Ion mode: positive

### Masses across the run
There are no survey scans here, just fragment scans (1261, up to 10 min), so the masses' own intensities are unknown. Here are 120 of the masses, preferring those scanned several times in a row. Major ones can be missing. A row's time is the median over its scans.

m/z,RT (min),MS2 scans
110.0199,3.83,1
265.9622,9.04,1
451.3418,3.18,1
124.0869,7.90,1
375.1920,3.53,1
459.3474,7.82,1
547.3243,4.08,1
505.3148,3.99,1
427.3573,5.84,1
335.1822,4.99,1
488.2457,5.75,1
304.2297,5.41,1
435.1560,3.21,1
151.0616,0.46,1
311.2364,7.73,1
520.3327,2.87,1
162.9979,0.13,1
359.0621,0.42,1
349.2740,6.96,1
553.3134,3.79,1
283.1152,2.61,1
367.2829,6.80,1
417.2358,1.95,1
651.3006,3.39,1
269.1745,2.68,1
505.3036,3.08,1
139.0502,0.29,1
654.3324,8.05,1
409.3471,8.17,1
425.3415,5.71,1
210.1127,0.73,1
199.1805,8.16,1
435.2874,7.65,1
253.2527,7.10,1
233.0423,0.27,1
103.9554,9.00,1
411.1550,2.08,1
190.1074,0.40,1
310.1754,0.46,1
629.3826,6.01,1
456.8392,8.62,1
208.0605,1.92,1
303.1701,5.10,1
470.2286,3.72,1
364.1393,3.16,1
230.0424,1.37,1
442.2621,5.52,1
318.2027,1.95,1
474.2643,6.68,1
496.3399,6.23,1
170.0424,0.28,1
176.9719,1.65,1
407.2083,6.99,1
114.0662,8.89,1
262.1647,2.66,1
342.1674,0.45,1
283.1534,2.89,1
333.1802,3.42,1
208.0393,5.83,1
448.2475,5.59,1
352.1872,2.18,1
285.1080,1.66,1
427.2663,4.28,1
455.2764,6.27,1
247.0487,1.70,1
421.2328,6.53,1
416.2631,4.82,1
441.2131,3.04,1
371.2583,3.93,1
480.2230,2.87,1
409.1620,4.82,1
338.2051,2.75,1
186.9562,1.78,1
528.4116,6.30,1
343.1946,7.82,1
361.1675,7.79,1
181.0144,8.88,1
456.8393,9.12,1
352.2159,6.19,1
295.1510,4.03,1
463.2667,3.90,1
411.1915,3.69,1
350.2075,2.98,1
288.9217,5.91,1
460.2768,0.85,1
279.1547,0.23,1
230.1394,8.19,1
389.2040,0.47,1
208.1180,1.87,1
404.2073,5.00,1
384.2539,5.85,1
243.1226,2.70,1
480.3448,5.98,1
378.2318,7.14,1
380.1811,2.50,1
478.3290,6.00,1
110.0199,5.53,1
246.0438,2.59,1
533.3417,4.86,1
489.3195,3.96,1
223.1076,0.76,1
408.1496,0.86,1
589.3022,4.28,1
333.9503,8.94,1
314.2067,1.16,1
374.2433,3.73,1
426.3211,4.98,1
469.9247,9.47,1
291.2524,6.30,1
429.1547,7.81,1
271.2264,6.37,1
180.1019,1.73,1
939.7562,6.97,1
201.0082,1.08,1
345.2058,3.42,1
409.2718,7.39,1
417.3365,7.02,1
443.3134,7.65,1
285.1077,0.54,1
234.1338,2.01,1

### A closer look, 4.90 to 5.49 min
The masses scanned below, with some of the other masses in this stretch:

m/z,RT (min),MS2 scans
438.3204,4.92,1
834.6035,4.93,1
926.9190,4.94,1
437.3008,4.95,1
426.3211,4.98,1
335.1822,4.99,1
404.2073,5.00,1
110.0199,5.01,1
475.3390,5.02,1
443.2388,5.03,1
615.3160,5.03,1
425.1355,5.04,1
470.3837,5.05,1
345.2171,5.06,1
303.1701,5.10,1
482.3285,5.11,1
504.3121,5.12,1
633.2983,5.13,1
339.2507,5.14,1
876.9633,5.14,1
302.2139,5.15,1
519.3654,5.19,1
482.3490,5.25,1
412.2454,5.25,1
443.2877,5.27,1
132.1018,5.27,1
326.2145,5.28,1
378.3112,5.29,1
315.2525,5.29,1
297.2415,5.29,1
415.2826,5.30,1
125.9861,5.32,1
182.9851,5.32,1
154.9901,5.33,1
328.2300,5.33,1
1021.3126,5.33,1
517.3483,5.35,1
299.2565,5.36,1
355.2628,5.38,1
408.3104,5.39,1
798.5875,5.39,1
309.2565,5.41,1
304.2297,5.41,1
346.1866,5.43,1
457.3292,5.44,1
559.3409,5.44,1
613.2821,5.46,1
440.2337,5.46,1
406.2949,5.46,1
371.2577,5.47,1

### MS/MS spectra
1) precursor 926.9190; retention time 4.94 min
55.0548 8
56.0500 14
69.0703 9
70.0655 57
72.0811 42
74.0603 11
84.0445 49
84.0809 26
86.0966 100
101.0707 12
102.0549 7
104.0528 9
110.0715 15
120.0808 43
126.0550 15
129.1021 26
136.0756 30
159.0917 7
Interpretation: Low-mass fragments fit 120.0808 C8H10N+, 86.0966 C5H12N+, 84.0445 C4H6NO+, 72.0811 C4H10N+, 70.0655 C4H8N+. Often a marker: 120.0808 (phenylalanine immonium), 86.0966 (leucine or isoleucine immonium), 84.0445 (glutamate or glutamine fragment); isomers are possible.

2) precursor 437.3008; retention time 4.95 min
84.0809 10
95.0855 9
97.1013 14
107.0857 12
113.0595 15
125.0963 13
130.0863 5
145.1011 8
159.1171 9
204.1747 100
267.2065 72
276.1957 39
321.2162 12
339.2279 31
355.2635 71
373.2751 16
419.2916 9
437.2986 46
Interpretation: Peaks explained: 276.1957 C17H26NO2+, 267.2065 C15H27N2O2+, 204.1747 C14H22N+. Likely formula C24H40N2O5 ([M+H]+, ion C24H41N2O5+).

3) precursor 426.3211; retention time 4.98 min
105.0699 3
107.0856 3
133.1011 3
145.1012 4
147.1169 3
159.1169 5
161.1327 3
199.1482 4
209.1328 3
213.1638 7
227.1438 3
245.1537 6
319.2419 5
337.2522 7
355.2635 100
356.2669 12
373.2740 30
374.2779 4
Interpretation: C24H40O5, seen as [M+NH4]+. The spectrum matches cholic acid, CC12CCC(O)CC1CC(O)C1C2CC(O)C2(C)C(C(C)CCC(=O)O)CCC12 (MSI level 2).

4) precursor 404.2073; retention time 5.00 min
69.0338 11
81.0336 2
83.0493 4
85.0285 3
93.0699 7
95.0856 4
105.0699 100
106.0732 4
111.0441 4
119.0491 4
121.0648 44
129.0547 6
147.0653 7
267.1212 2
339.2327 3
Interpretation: Likely formula C22H26O6 ([M+NH4]+, ion C22H30NO6+).
Ranked candidates for C22H26O6 [M+NH4]+:
Cc1ccc(C2OC3COC(c4ccc(C)cc4)OC3C(C(O)CO)O2)cc1 (0.47)
Cc1ccc(C2OCC(C(O)C(O)C3COC(c4ccc(C)cc4)O3)O2)cc1 (0.09)
Cc1ccccc1C1OC2COC(c3ccccc3C)OC2C(C(O)CO)O1 (0.04)
Cc1ccc(C2OCC(C3OC(c4ccc(C)cc4)OC3C(O)CO)O2)cc1 (0.03)
other (0.37)

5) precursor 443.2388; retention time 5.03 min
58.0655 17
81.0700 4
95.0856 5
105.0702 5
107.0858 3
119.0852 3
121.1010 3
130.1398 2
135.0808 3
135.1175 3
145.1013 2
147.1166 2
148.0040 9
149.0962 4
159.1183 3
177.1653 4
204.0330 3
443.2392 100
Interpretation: Tentative composition C24H36NaO6+. Another ion of the same compound would help confirm this.

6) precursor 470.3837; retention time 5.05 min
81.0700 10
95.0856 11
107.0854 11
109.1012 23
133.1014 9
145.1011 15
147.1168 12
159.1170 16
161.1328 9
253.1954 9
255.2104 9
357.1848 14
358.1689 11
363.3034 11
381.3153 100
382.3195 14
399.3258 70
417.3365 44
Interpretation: Likely formula C27H48O5 ([M+NH4]+, ion C27H52NO5+).
Ranked candidates for C27H48O5 [M+NH4]+:
5beta-Bufol, CC(CCCC(C)(O)CO)C1CCC2C3C(O)CC4CC(O)CCC4(C)C3CC(O)C12C (0.14)
5b-Cholestane-3a,7a,12a,24,25-pentol, CC(CCC(O)C(C)(C)O)C1CCC2C3C(O)CC4CC(O)CCC4(C)C3CC(O)C12C (0.08)
5b-Cholestane-3a,7a,12a,23R,25-pentol, CC(CC(O)CC(C)(C)O)C1CCC2C3C(O)CC4CC(O)CCC4(C)C3CC(O)C12C (0.05)
5beta-cholestane-3alpha,7alpha,12alpha,24,26-pentol, CC(CO)C(O)CCC(C)C1CCC2C3C(O)CC4CC(O)CCC4(C)C3CC(O)C12C (0.04)
other (0.69)

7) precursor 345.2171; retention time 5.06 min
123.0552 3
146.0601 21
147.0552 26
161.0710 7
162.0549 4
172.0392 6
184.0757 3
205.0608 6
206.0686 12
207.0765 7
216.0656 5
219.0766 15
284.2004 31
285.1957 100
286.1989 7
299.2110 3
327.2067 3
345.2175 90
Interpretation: Fragments: 285.1957 C18H25N2O+, 284.2004 C19H26NO+, 147.0552 C8H7N2O+. Likely formula C20H28N2O3 ([M+H]+, ion C20H29N2O3+).

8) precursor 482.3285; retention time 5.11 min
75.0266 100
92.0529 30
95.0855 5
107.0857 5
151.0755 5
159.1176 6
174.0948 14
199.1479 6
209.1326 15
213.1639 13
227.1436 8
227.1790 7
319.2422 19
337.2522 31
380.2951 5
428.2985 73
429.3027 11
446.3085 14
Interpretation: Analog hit: Met-CA | CSCCC(NC(=O)CCC(C)C1CCC2C3C(O)CC4CC(O)CCC4(C)C3CC(O)C12C)C(=O)O | [M+H]+ | delta -58.0055 | -C2H2O2. Ion C27H48NO4S+, neutral C27H47NO4S. The link is tentative.

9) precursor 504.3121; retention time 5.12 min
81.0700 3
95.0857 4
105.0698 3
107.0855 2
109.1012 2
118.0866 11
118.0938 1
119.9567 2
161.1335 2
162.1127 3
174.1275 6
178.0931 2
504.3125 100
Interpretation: Elutes with scan 8, and together they fit one molecule, C27H47NO4S, as [M+H]+ there and [M+Na]+ here. The ion is then C27H47NNaO4S+.

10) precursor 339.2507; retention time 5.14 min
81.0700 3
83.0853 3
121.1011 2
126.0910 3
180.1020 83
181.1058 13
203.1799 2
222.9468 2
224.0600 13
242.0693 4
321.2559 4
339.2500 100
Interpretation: Ion formula C18H36NaO4+; adduct and structure open. Some main peaks are unassigned, so the spectrum may be mixed.

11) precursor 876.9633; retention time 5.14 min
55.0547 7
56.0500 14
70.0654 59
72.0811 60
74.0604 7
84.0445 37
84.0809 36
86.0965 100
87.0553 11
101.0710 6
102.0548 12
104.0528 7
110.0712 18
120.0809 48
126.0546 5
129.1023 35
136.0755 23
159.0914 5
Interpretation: Low-mass fragments fit 120.0809 C8H10N+, 86.0965 C5H12N+, 84.0445 C4H6NO+, 72.0811 C4H10N+, 70.0654 C4H8N+. Often a marker: 120.0809 (phenylalanine immonium), 86.0965 (leucine or isoleucine immonium), 84.0445 (glutamate or glutamine fragment); isomers are possible.

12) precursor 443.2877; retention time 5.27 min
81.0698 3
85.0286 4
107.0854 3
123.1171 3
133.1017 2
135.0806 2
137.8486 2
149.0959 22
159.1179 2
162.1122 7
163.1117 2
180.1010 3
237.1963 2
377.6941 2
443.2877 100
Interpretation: Likely formula C24H40N2O4 ([M+Na]+, ion C24H40N2NaO4+). Another ion of the same compound would help confirm this.

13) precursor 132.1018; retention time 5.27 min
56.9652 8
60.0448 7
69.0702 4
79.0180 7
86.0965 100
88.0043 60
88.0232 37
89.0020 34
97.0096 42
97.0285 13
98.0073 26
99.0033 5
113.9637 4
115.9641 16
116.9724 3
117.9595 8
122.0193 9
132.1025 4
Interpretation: Likely formula C6H13NO2 ([M+H]+, ion C6H14NO2+). Some main peaks are unassigned, so the spectrum may be mixed.

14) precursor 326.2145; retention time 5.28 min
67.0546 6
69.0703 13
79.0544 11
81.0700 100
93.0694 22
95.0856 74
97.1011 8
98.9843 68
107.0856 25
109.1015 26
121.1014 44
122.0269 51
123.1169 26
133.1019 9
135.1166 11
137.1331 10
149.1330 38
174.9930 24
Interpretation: Fragment formulas: 149.1330 C11H17+, 122.0269 C3H8NO2S+, 121.1014 C9H13+, 109.1015 C8H13+, 95.0856 C7H11+, 81.0700 C6H9+. [M+H]+ of C18H31NO2S; best candidate, uncertain: S-farnesylcysteine, CC(C)=CCCC(C)=CCCC(C)=CCSCC(N)C(=O)O.
Ranked candidates for C18H31NO2S [M+H]+:
S-farnesylcysteine, CC(C)=CCCC(C)=CCCC(C)=CCSCC(N)C(=O)O (0.70)
CC(C)=CCCC(C)=CCCC(C)=CCNC(CS)C(=O)O (0.08)
other (0.22)

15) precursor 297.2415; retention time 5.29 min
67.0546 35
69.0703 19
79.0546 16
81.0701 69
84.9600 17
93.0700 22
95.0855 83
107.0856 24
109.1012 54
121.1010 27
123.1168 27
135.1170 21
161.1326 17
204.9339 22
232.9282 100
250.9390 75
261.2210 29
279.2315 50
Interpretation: Ion formula C18H33O3+; adduct and structure open.

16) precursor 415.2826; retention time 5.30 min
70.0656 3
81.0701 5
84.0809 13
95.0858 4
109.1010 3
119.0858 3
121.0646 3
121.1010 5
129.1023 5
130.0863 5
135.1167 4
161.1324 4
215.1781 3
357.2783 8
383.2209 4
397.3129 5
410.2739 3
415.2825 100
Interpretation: Low-mass fragments fit 130.0863 C6H12NO2+, 129.1023 C6H13N2O+, 121.1010 C9H13+, 84.0809 C5H10N+, 81.0701 C6H9+. Often a marker: 84.0809 (lysine or pipecolate immonium); isomers are possible.

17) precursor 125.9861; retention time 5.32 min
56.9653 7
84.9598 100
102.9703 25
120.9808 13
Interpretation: Reads as calcium adduct ion (CaC3H4NO2+).

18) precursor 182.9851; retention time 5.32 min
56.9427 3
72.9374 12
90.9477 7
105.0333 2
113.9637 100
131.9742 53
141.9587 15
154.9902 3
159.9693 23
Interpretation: Reads as inorganic or metal-containing ion.

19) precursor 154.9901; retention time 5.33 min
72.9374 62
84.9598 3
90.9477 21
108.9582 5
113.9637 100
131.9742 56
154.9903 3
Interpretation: Reads as inorganic or metal-containing ion.

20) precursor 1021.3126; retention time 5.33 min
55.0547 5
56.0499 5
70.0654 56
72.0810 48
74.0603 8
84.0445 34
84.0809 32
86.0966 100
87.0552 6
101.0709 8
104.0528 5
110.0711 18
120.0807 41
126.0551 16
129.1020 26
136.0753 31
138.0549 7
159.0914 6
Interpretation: Low-mass fragments fit 120.0807 C8H10N+, 86.0966 C5H12N+, 84.0445 C4H6NO+, 72.0810 C4H10N+, 70.0654 C4H8N+. Often a marker: 120.0807 (phenylalanine immonium), 86.0966 (leucine or isoleucine immonium), 84.0445 (glutamate or glutamine fragment); isomers are possible.

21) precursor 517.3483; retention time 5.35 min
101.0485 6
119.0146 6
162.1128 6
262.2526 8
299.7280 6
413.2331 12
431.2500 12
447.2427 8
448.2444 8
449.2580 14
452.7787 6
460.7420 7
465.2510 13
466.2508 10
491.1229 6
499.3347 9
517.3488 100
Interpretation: Tentative composition C29H50NaO6+. This scan alone may not settle the call.

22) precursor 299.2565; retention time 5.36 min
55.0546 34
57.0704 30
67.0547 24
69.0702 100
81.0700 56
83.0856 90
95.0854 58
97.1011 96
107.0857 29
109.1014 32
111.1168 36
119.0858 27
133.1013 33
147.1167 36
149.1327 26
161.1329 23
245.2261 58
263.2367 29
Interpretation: Ion formula C18H35O3+; adduct and structure open.

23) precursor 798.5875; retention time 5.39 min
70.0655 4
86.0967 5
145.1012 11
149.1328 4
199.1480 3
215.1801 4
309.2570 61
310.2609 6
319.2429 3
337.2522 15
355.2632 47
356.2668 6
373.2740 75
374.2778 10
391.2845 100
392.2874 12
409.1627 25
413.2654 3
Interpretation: Likely 12-Ketolithocholic acid, CC(CCC(=O)O)C1CCC2C3CCC4CC(O)CCC4(C)C3CC(=O)C12C or a close isomer (C24H38O4, [2M+NH4]+). Another ion of the same compound would help confirm this.

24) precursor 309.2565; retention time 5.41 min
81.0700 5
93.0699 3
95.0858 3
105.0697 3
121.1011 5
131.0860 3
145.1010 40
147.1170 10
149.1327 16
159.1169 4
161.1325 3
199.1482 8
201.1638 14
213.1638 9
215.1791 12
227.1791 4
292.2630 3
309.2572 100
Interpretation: Tentative composition C23H33+. Possibly formed in the source.

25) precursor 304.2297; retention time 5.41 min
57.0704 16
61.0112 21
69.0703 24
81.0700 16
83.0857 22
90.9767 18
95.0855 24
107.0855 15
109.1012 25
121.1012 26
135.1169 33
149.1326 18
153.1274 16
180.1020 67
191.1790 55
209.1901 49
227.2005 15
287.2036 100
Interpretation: Tentative composition C16H34NO2S+. This scan alone may not settle the call.

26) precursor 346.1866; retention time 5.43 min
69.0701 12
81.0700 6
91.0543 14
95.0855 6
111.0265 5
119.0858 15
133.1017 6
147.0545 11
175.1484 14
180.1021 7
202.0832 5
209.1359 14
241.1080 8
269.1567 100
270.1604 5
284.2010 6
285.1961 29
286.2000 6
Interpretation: Low-mass fragments fit 133.1017 C10H13+, 119.0858 C9H11+, 95.0855 C7H11+, 91.0543 C7H7+, 69.0701 C5H9+.

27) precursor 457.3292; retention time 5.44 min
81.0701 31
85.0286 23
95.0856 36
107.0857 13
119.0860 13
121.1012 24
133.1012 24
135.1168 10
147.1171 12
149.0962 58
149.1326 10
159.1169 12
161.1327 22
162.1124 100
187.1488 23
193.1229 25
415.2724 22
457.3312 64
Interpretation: Ion formula C29H45O4+; adduct and structure open. This scan alone may not settle the call.

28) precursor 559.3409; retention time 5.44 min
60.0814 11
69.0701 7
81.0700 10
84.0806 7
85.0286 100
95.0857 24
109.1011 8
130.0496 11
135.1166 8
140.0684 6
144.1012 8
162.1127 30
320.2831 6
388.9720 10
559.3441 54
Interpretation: Low-mass fragments fit 162.1127 C7H16NO3+, 130.0496 C5H8NO3+, 95.0857 C7H11+, 85.0286 C4H5O2+, 60.0814 C3H10N+. Often a marker: 85.0286 (the acylcarnitine marker); isomers are possible.

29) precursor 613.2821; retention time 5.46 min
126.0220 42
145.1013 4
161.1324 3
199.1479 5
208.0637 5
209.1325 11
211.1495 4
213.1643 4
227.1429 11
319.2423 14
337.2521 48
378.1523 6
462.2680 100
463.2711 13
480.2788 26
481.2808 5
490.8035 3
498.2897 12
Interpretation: Tentatively 3-Sulfocholyltaurine, CC(CCC(=O)NCCS(=O)(=O)O)C1CCC2C3C(O)CC4CC(OS(=O)(=O)O)CCC4(C)C3CC(O)C12C or a related isomer (C26H45NO10S2, [M+NH4]+). Class: Steroids and steroid derivatives.
Ranked candidates for C26H45NO10S2 [M+NH4]+:
3-Sulfocholyltaurine, CC(CCC(=O)NCCS(=O)(=O)O)C1CCC2C3C(O)CC4CC(OS(=O)(=O)O)CCC4(C)C3CC(O)C12C (0.28)
CC(CCC(=O)NCCS(=O)(=O)O)C1CCC2C3C(OS(=O)(=O)O)CC4CC(O)CCC4(C)C3CC(O)C12C (0.14)
CC(CCC(=O)NCCS(=O)(=O)O)C1CCC2C3C(O)CC4CC(O)CCC4(C)C3CC(OS(=O)(=O)O)C12C (in silico) (0.03)
other (0.55)

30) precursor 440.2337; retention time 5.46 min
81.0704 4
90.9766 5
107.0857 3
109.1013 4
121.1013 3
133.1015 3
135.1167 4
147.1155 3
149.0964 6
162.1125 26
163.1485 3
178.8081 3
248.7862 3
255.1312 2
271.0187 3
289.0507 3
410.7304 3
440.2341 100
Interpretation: Low-mass fragments fit 162.1125 C7H16NO3+, 149.0964 C10H13O+, 135.1167 C10H15+, 109.1013 C8H13+, 81.0704 C6H9+.

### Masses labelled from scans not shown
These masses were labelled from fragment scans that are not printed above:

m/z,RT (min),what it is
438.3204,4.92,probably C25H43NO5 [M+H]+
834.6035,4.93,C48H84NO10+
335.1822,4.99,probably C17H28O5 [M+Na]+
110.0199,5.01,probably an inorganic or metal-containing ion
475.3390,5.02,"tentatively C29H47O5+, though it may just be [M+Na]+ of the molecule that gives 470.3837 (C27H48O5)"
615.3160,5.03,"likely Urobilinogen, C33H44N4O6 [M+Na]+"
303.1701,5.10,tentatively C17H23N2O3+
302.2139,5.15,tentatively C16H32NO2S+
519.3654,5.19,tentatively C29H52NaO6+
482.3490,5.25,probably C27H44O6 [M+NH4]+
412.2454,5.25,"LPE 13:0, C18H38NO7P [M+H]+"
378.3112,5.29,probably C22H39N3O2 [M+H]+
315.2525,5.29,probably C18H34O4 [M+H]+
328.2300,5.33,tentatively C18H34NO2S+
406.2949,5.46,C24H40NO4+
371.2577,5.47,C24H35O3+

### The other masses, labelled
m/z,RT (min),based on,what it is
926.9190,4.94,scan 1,not assigned
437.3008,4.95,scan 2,probably C24H40N2O5 [M+H]+
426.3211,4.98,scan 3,"putatively cholic acid, C24H40O5 [M+NH4]+"
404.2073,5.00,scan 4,probably C22H26O6 [M+NH4]+
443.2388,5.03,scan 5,tentatively C24H36NaO6+
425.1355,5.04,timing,probably [M+K]+ of the molecule that gives 404.2073 (C22H26O6)
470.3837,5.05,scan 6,probably C27H48O5 [M+NH4]+
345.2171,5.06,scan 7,probably C20H28N2O3 [M+H]+
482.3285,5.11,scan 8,probably C27H47NO4S [M+H]+
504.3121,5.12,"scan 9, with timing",probably [M+Na]+ of the molecule that gives 482.3285 (C27H47NO4S)
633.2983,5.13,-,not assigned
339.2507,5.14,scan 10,probably C18H36NaO4+ (the spectrum may be mixed)
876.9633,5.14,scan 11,not assigned
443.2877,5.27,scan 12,probably C24H40N2O4 [M+Na]+
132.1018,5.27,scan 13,probably C6H13NO2 [M+H]+ (the spectrum may be mixed)
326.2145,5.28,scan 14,"tentatively S-farnesylcysteine, C18H31NO2S [M+H]+"
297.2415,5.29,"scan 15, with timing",probably [M+H-H2O]+ of the molecule that gives 315.2525 (C18H34O4)
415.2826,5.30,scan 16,not assigned
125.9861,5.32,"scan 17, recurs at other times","probably a calcium adduct ion (perhaps background, or a peak's tail)"
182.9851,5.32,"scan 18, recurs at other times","probably an inorganic or metal-containing ion (perhaps background, or a peak's tail)"
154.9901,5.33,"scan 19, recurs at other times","probably an inorganic or metal-containing ion (perhaps background, or a peak's tail)"
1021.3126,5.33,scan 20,not assigned
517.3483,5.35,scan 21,tentatively C29H50NaO6+
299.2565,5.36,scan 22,C18H35O3+
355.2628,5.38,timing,probably [M+H-2H2O]+ of the molecule that gives 798.5875 (likely 12-Ketolithocholic acid or an isomer)
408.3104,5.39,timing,probably [M+NH4]+ of the molecule that gives 798.5875 (likely 12-Ketolithocholic acid or an isomer)
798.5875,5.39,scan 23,"likely 12-Ketolithocholic acid or an isomer, C24H38O4 [2M+NH4]+"
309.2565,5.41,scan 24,tentatively C23H33+
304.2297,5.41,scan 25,tentatively C16H34NO2S+
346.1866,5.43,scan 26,not assigned
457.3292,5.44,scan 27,probably C29H45O4+
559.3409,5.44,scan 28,not assigned
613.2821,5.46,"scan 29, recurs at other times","tentatively 3-Sulfocholyltaurine or an isomer, C26H45NO10S2 [M+NH4]+ (perhaps background, or a peak's tail)"
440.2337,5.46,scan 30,not assigned

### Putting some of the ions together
- At 5.00 min, 2 masses probably come from one molecule, C22H26O6: 404.2073 [M+NH4]+ and 425.1355 [M+K]+.
- At 5.11 min, 2 masses probably come from one molecule, C27H47NO4S: 482.3285 [M+H]+ and 504.3121 [M+Na]+.
- At 5.29 min, 2 masses probably come from one molecule, C18H34O4: 315.2525 [M+H]+ and 297.2415 [M+H-H2O]+.
- At 5.39 min, 3 masses probably come from one molecule, likely 12-Ketolithocholic acid or an isomer (C24H38O4): 798.5875 [2M+NH4]+, 408.3104 [M+NH4]+ and 355.2628 [M+H-2H2O]+.